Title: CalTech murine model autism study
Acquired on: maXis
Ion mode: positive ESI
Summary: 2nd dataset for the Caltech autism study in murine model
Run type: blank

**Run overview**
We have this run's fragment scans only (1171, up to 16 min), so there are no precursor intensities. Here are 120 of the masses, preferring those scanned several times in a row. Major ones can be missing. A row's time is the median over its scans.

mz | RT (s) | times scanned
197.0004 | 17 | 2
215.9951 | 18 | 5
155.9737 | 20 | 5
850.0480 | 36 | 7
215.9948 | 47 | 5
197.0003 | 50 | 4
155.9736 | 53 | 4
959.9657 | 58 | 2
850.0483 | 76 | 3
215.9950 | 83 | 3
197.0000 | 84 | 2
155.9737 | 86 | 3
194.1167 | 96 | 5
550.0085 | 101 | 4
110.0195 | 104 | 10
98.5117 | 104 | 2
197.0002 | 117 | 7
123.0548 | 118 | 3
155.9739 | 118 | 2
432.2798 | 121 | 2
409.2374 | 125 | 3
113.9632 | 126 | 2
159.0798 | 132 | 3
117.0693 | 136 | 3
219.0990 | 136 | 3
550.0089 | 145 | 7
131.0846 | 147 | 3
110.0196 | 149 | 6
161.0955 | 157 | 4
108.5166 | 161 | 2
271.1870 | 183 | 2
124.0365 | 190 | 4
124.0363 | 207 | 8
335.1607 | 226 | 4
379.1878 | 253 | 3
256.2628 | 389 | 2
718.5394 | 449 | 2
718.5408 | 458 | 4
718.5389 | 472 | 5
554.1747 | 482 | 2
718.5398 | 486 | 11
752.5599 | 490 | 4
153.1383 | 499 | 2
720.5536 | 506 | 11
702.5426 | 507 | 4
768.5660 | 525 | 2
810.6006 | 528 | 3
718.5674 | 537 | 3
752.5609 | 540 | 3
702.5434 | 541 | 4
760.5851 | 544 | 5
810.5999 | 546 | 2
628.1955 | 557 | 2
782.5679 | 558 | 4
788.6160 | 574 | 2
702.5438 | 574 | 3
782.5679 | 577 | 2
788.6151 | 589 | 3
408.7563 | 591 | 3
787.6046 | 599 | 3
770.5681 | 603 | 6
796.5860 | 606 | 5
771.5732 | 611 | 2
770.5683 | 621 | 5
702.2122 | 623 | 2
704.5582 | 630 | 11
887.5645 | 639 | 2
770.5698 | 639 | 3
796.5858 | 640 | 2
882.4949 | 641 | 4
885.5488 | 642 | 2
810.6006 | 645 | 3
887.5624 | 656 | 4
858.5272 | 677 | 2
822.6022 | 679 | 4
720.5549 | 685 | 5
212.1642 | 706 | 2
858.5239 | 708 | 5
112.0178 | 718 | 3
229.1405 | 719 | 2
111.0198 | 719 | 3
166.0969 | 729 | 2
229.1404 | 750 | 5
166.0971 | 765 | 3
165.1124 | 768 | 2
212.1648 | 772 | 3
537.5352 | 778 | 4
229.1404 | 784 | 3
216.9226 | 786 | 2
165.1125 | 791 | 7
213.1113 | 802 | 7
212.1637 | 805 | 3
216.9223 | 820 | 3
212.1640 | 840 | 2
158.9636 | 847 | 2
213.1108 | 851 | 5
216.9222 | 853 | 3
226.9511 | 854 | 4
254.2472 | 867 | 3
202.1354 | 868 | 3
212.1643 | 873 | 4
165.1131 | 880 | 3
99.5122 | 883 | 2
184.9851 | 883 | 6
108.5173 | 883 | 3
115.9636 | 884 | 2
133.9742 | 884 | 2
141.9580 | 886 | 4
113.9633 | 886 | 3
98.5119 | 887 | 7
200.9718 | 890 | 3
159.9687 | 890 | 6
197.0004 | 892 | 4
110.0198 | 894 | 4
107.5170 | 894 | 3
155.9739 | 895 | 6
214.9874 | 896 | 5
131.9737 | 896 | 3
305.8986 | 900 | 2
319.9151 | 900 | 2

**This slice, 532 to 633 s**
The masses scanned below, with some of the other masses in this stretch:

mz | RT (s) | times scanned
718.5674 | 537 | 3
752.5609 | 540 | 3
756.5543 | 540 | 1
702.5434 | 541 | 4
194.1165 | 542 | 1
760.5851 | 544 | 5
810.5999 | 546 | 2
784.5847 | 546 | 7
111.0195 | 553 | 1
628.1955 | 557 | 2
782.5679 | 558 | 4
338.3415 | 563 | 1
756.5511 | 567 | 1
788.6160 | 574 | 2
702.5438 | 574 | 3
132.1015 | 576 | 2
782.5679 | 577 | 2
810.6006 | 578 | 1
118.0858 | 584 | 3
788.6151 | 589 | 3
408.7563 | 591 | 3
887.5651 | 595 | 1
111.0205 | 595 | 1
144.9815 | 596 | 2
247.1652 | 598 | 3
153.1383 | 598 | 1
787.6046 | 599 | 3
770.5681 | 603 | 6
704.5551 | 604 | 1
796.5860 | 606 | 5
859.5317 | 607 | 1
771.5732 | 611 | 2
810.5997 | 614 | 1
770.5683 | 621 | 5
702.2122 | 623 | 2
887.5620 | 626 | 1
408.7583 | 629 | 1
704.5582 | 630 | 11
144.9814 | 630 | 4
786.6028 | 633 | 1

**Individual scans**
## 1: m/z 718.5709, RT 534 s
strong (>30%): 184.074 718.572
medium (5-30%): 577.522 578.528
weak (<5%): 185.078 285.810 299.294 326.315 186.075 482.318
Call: ether phosphatidylcholine; PC O-32:1; C40H80NO7P; [M+H]+. Only the total of carbons and double bonds is known.
Peak formulas, by exact mass: 184.074: C5H15NO4P+; 577.522: C37H69O4+; 578.528: C33H73NO4P+; 718.572: precursor

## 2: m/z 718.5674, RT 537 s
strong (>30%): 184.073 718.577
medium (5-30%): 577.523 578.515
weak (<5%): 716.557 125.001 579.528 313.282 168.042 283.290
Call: Likely formula C40H80NO7P ([M+H]+, ion C40H81NO7P+). Estimated probability 0.94.
Peak formulas, by exact mass: 184.073: C5H15NO4P+; 578.515: C36H68NO4+; 718.577: precursor

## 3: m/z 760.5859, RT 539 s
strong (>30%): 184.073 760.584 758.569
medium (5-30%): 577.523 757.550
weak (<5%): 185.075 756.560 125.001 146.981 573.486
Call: Likely formula C42H82NO8P ([M+H]+, ion C42H83NO8P+). Estimated probability 0.93. Likely class: Glycerophospholipids.
Peak formulas, by exact mass: 184.073: C5H15NO4P+; 760.584: precursor

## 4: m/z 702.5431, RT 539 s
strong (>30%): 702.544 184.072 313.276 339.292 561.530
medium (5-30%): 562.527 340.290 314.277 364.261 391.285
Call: Composition C39H77NO7P+; not identified further. Estimated probability 0.97. Likely class: Glycerophospholipids.
Peak formulas, by exact mass: 184.072: C5H15NO4P+; 562.527: C33H73NO3P+; 702.544: precursor

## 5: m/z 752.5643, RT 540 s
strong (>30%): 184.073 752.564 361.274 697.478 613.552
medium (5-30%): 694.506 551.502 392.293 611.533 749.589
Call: Ion formula probably C43H79NO7P+.
Peak formulas, by exact mass: 184.073: C5H15NO4P+; 361.274: C23H37O3+; 551.502: C35H67O4+; 613.552: C41H73O3+; 752.564: precursor

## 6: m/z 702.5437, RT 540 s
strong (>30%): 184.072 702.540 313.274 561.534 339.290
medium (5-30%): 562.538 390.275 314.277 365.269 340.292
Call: Composition C39H77NO7P+; not identified further. Estimated probability 0.97. Likely class: Glycerophospholipids.
Peak formulas, by exact mass: 184.072: C5H15NO4P+; 313.274: C19H37O3+; 339.290: C21H39O3+; 365.269: C22H37O4+; 390.275: C20H41NO4P+; 561.534: C34H74O3P+; 702.540: precursor

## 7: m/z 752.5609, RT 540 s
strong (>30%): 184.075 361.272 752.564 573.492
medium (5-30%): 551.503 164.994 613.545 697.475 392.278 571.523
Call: Ion formula probably C43H79NO7P+. Estimated probability 0.57.
Peak formulas, by exact mass: 164.994: C4H6O5P+; 361.272: C23H37O3+; 392.278: C23H38NO4+; 551.503: C35H67O4+; 752.564: precursor

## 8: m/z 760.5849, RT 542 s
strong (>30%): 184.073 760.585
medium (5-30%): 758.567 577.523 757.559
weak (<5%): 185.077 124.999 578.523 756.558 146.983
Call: Lipid: PC 34:1 (C42H82NO8P, [M+H]+). Sum composition; the individual chains are not resolved.
Peak formulas, by exact mass: 184.073: C5H15NO4P+; 760.585: precursor

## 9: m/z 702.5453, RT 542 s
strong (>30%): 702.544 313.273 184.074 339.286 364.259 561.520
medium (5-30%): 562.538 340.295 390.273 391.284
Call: Ion formula probably C39H77NO7P+. Estimated probability 0.88. Likely class: Glycerophospholipids.
Peak formulas, by exact mass: 313.273: C19H37O3+; 339.286: C21H39O3+; 364.259: C18H39NO4P+; 561.520: C37H69O3+; 702.544: precursor

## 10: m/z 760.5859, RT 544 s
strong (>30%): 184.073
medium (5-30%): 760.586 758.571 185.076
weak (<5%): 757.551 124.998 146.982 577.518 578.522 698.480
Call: Likely formula C42H82NO8P ([M+H]+, ion C42H83NO8P+). Estimated probability 0.96. Likely class: Glycerophospholipids.
Peak formulas, by exact mass: 184.073: C5H15NO4P+; 760.586: precursor

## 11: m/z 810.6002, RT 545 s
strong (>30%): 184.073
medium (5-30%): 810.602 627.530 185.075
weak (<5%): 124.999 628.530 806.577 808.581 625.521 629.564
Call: Level 3: PC 38:4 | C46H84NO8P | [M+H]+. Sum composition; the individual chains are not resolved.
Peak formulas, by exact mass: 124.999: C2H6O4P+; 184.073: C5H15NO4P+; 810.602: precursor

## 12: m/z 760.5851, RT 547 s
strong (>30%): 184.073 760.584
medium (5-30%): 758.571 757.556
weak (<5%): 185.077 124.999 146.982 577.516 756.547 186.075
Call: Likely formula C42H82NO8P ([M+H]+, ion C42H83NO8P+). Estimated probability 0.96. Likely class: Glycerophospholipids.
Peak formulas, by exact mass: 184.073: C5H15NO4P+; 760.584: precursor

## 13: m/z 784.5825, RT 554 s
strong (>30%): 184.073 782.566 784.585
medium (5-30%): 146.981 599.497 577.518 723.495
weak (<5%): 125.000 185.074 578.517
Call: Likely formula C44H82NO8P ([M+H]+, ion C44H83NO8P+). Estimated probability 0.96. Likely class: Glycerophospholipids.
Peak formulas, by exact mass: 125.000: C2H6O4P+; 184.073: C5H15NO4P+; 577.518: C37H69O4+; 784.585: precursor

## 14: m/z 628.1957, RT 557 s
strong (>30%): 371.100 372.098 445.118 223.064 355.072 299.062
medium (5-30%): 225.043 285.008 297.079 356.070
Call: Reads as siloxane background ion. Estimated probability 0.95.

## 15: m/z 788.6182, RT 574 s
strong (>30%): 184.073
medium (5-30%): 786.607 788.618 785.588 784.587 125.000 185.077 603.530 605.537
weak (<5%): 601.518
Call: Likely formula C44H86NO8P ([M+H]+, ion C44H87NO8P+). Estimated probability 0.91.
Peak formulas, by exact mass: 125.000: C2H6O4P+; 184.073: C5H15NO4P+; 603.530: C39H71O4+; 788.618: precursor

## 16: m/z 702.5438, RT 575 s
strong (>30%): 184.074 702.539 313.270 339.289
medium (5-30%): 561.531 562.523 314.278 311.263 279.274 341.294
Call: Ion formula probably C39H77NO7P+. Estimated probability 0.88. Likely class: Glycerophospholipids.
Peak formulas, by exact mass: 339.289: C21H39O3+; 702.539: precursor

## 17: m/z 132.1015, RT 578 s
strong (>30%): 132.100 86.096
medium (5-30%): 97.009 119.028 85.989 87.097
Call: Likely formula C6H13NO2 ([M+H]+, ion C6H14NO2+).

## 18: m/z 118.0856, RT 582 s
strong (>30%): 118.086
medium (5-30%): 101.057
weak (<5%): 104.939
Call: Ion formula probably C5H12NO2+. This scan alone may not settle the call.

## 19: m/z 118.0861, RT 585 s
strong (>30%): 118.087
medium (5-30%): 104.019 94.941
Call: Ion formula probably C5H12NO2+.

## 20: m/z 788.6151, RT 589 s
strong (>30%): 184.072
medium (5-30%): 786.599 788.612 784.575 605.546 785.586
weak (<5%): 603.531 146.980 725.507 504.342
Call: Likely formula C44H86NO8P ([M+H]+, ion C44H87NO8P+). Estimated probability 0.91.
Peak formulas, by exact mass: 184.072: C5H15NO4P+; 504.342: C26H51NO6P+; 603.531: C39H71O4+; 605.546: C39H73O4+; 788.612: precursor

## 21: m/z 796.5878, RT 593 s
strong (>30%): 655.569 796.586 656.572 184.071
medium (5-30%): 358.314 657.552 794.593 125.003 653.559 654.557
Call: Ion formula probably C45H83NO8P+. Estimated probability 0.82. Likely class: Glycerophospholipids.
Peak formulas, by exact mass: 184.071: C5H15NO4P+; 653.559: C40H78O4P+; 654.557: C39H77NO4P+; 655.569: C43H75O4+; 796.586: precursor

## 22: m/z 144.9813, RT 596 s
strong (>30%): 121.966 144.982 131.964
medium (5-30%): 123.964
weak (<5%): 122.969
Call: Reads as inorganic or metal-containing ion. Estimated probability 0.80.

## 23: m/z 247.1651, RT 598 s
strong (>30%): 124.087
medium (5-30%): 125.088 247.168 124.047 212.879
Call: Ion formula probably C12H19N6+. This scan alone may not settle the call. Estimated probability 0.69.
Peak formulas, by exact mass: 124.087: C6H10N3+; 247.168: precursor

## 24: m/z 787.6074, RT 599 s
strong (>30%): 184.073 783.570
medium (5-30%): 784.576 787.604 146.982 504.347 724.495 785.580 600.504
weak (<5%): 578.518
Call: Ion formula probably C44H85NO8P+. Estimated probability 0.86. Likely class: Glycerophospholipids. The selected precursor is its M+1 isotope peak.

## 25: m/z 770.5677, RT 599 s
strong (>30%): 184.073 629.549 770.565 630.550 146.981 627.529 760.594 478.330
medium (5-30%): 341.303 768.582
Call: Ion formula probably C43H81NO8P+. Estimated probability 0.88. Likely class: Glycerophospholipids.
Peak formulas, by exact mass: 184.073: C5H15NO4P+; 341.303: C21H41O3+; 478.330: C24H49NO6P+; 629.549: C41H73O4+; 770.565: precursor

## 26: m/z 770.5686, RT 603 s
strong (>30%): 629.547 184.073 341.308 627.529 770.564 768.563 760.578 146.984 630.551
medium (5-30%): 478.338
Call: Ion formula probably C43H81NO8P+. Estimated probability 0.88.
Peak formulas, by exact mass: 146.984: C4H4O4P+; 184.073: C5H15NO4P+; 629.547: C41H73O4+; 770.564: precursor

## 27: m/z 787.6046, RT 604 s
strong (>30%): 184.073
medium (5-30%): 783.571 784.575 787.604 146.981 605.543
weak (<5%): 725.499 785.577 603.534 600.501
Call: Composition C44H85NO8P+; not identified further. The selected precursor is its M+1 isotope peak. Estimated probability 0.95.

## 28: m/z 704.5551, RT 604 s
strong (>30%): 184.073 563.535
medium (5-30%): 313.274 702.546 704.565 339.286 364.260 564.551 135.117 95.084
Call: Ion formula probably C39H79NO7P+. Estimated probability 0.74. Likely class: Glycerophospholipids.
Peak formulas, by exact mass: 135.117: C10H15+; 184.073: C5H15NO4P+; 313.274: C19H37O3+; 339.286: C21H39O3+; 563.535: C37H71O3+; 704.565: precursor

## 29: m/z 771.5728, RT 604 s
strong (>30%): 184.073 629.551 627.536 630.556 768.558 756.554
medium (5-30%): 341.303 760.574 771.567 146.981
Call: Ion formula probably C43H81NO8P+. The selected precursor is its M+1 isotope peak. Estimated probability 0.84.

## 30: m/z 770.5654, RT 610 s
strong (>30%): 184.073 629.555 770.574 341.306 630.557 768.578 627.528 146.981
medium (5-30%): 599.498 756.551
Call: Ion formula probably C43H81NO8P+. Estimated probability 0.74. Likely class: Glycerophospholipids.
Peak formulas, by exact mass: 184.073: C5H15NO4P+; 599.498: C39H67O4+; 630.557: C37H77NO4P+; 756.551: C42H79NO8P+ loss of CH2; 770.574: precursor

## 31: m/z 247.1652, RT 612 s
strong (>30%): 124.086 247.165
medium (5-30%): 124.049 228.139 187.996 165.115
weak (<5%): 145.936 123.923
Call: Composition C12H19N6+; not identified further. This scan alone may not settle the call. Estimated probability 0.92.
Peak formulas, by exact mass: 124.086: C6H10N3+; 247.165: precursor

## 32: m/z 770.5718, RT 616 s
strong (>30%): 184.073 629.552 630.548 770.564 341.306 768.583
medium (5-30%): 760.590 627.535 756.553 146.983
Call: Ion formula probably C43H81NO8P+. Estimated probability 0.81. Likely class: Glycerophospholipids.
Peak formulas, by exact mass: 146.983: C4H4O4P+; 184.073: C5H15NO4P+; 341.306: C21H41O3+; 627.535: C41H71O4+; 629.552: C41H73O4+; 756.553: C42H79NO8P+ loss of CH2; 770.564: precursor

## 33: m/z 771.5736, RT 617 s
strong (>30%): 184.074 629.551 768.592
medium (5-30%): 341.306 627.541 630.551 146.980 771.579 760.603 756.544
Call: Ion formula probably C43H81NO8P+. Estimated probability 0.82. Likely class: Glycerophospholipids. The selected precursor is its M+1 isotope peak.

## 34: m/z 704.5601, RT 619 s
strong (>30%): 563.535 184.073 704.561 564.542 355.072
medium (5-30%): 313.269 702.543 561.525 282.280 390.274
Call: Ion formula probably C39H79NO7P+. Estimated probability 0.75. Likely class: Glycerophospholipids.
Peak formulas, by exact mass: 184.073: C5H15NO4P+; 282.280: C18H36NO+; 390.274: C20H41NO4P+; 561.525: C37H69O3+; 563.535: C37H71O3+; 704.561: precursor

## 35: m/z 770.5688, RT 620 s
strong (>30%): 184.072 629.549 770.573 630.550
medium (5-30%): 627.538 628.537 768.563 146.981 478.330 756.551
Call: Ion formula probably C43H81NO8P+. Estimated probability 0.87.
Peak formulas, by exact mass: 184.072: C5H15NO4P+; 478.330: C24H49NO6P+; 627.538: C41H71O4+; 628.537: C37H75NO4P+; 629.549: C41H73O4+; 756.551: C42H79NO8P+ loss of CH2; 770.573: precursor

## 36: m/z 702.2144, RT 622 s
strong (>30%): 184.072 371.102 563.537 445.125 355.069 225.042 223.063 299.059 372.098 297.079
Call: Reads as siloxane background ion. This scan alone may not settle the call. Estimated probability 0.93.

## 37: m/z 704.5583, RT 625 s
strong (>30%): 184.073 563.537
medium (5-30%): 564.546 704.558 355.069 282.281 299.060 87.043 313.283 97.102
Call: Ion formula probably C39H79NO7P+. Estimated probability 0.64. Likely class: Glycerophospholipids.
Peak formulas, by exact mass: 87.043: C4H7O2+; 97.102: C7H13+; 184.073: C5H15NO4P+; 563.537: C37H71O3+; 704.558: precursor

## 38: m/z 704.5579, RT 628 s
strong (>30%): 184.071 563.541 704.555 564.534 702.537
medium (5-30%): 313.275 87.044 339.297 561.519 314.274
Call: Ion formula probably C39H79NO7P+. Estimated probability 0.78. Likely class: Glycerophospholipids.
Peak formulas, by exact mass: 87.044: C4H7O2+; 313.275: C19H37O3+; 563.541: C37H71O3+; 564.534: C36H70NO3+; 704.555: precursor

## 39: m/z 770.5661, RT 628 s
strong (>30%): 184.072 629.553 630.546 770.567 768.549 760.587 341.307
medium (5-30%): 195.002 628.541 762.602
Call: Ion formula probably C43H81NO8P+. Estimated probability 0.90. Likely class: Glycerophospholipids.
Peak formulas, by exact mass: 184.072: C5H15NO4P+; 628.541: C37H75NO4P+; 629.553: C41H73O4+; 630.546: C40H72NO4+; 770.567: precursor

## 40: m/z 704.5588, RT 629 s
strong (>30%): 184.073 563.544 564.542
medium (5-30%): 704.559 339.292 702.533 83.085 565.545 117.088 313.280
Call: Ion formula probably C39H79NO7P+. Estimated probability 0.80. Likely class: Glycerophospholipids.
Peak formulas, by exact mass: 83.085: C6H11+; 184.073: C5H15NO4P+; 704.559: precursor

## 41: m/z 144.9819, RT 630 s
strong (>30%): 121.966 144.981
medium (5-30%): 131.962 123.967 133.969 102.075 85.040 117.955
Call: Reads as inorganic or metal-containing ion. Estimated probability 0.80.

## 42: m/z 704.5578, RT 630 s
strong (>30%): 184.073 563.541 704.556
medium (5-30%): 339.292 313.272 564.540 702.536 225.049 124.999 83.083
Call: Ion formula probably C39H79NO7P+. Estimated probability 0.81.
Peak formulas, by exact mass: 124.999: C2H6O4P+; 184.073: C5H15NO4P+; 313.272: C19H37O3+; 563.541: C37H71O3+; 704.556: precursor

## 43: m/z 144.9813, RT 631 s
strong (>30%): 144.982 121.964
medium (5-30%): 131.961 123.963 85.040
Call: Reads as inorganic or metal-containing ion. Estimated probability 0.80.

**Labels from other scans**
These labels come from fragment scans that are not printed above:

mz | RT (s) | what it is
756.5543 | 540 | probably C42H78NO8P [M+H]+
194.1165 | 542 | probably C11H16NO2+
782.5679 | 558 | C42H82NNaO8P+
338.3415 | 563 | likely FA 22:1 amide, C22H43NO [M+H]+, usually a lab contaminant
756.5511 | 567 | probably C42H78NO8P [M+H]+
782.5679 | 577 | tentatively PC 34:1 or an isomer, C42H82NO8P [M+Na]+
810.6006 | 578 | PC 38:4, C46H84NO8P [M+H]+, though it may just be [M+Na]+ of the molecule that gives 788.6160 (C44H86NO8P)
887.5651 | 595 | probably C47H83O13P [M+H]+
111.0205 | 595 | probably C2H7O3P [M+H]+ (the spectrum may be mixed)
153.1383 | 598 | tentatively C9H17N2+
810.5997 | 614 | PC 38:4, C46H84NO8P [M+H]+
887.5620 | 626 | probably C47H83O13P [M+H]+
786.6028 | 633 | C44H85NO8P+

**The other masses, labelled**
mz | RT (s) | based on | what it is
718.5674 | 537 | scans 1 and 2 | PC O-32:1, C40H80NO7P [M+H]+
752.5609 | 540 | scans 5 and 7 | tentatively C43H79NO7P+
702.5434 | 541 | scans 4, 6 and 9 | C39H77NO7P+
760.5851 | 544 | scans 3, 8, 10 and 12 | PC 34:1, C42H82NO8P [M+H]+
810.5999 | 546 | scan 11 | PC 38:4, C46H84NO8P [M+H]+
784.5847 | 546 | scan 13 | probably C44H82NO8P [M+H]+
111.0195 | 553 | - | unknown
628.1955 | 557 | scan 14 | probably a siloxane background ion
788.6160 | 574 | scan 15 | probably C44H86NO8P [M+H]+
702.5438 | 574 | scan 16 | tentatively C39H77NO7P+
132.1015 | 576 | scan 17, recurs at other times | probably C6H13NO2 [M+H]+ (perhaps background, or a peak's tail)
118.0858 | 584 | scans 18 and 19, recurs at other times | tentatively C5H12NO2+ (perhaps background, or a peak's tail)
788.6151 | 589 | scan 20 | probably C44H86NO8P [M+H]+
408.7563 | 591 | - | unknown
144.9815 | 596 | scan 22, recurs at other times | probably an inorganic or metal-containing ion (perhaps background, or a peak's tail)
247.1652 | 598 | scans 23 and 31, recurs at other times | tentatively C12H19N6+ (perhaps background, or a peak's tail)
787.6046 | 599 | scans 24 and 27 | perhaps an isotope peak of C44H85NO8P+
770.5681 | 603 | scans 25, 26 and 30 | tentatively C43H81NO8P+
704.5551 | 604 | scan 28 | tentatively C39H79NO7P+
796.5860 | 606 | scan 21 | tentatively C45H83NO8P+
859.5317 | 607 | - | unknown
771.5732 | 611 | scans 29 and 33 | perhaps an isotope peak of C43H81NO8P+
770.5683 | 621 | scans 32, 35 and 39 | tentatively C43H81NO8P+
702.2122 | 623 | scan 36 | probably a siloxane background ion
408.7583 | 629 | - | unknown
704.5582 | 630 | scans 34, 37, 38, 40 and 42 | tentatively C39H79NO7P+
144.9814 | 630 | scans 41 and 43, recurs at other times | probably an inorganic or metal-containing ion (perhaps background, or a peak's tail)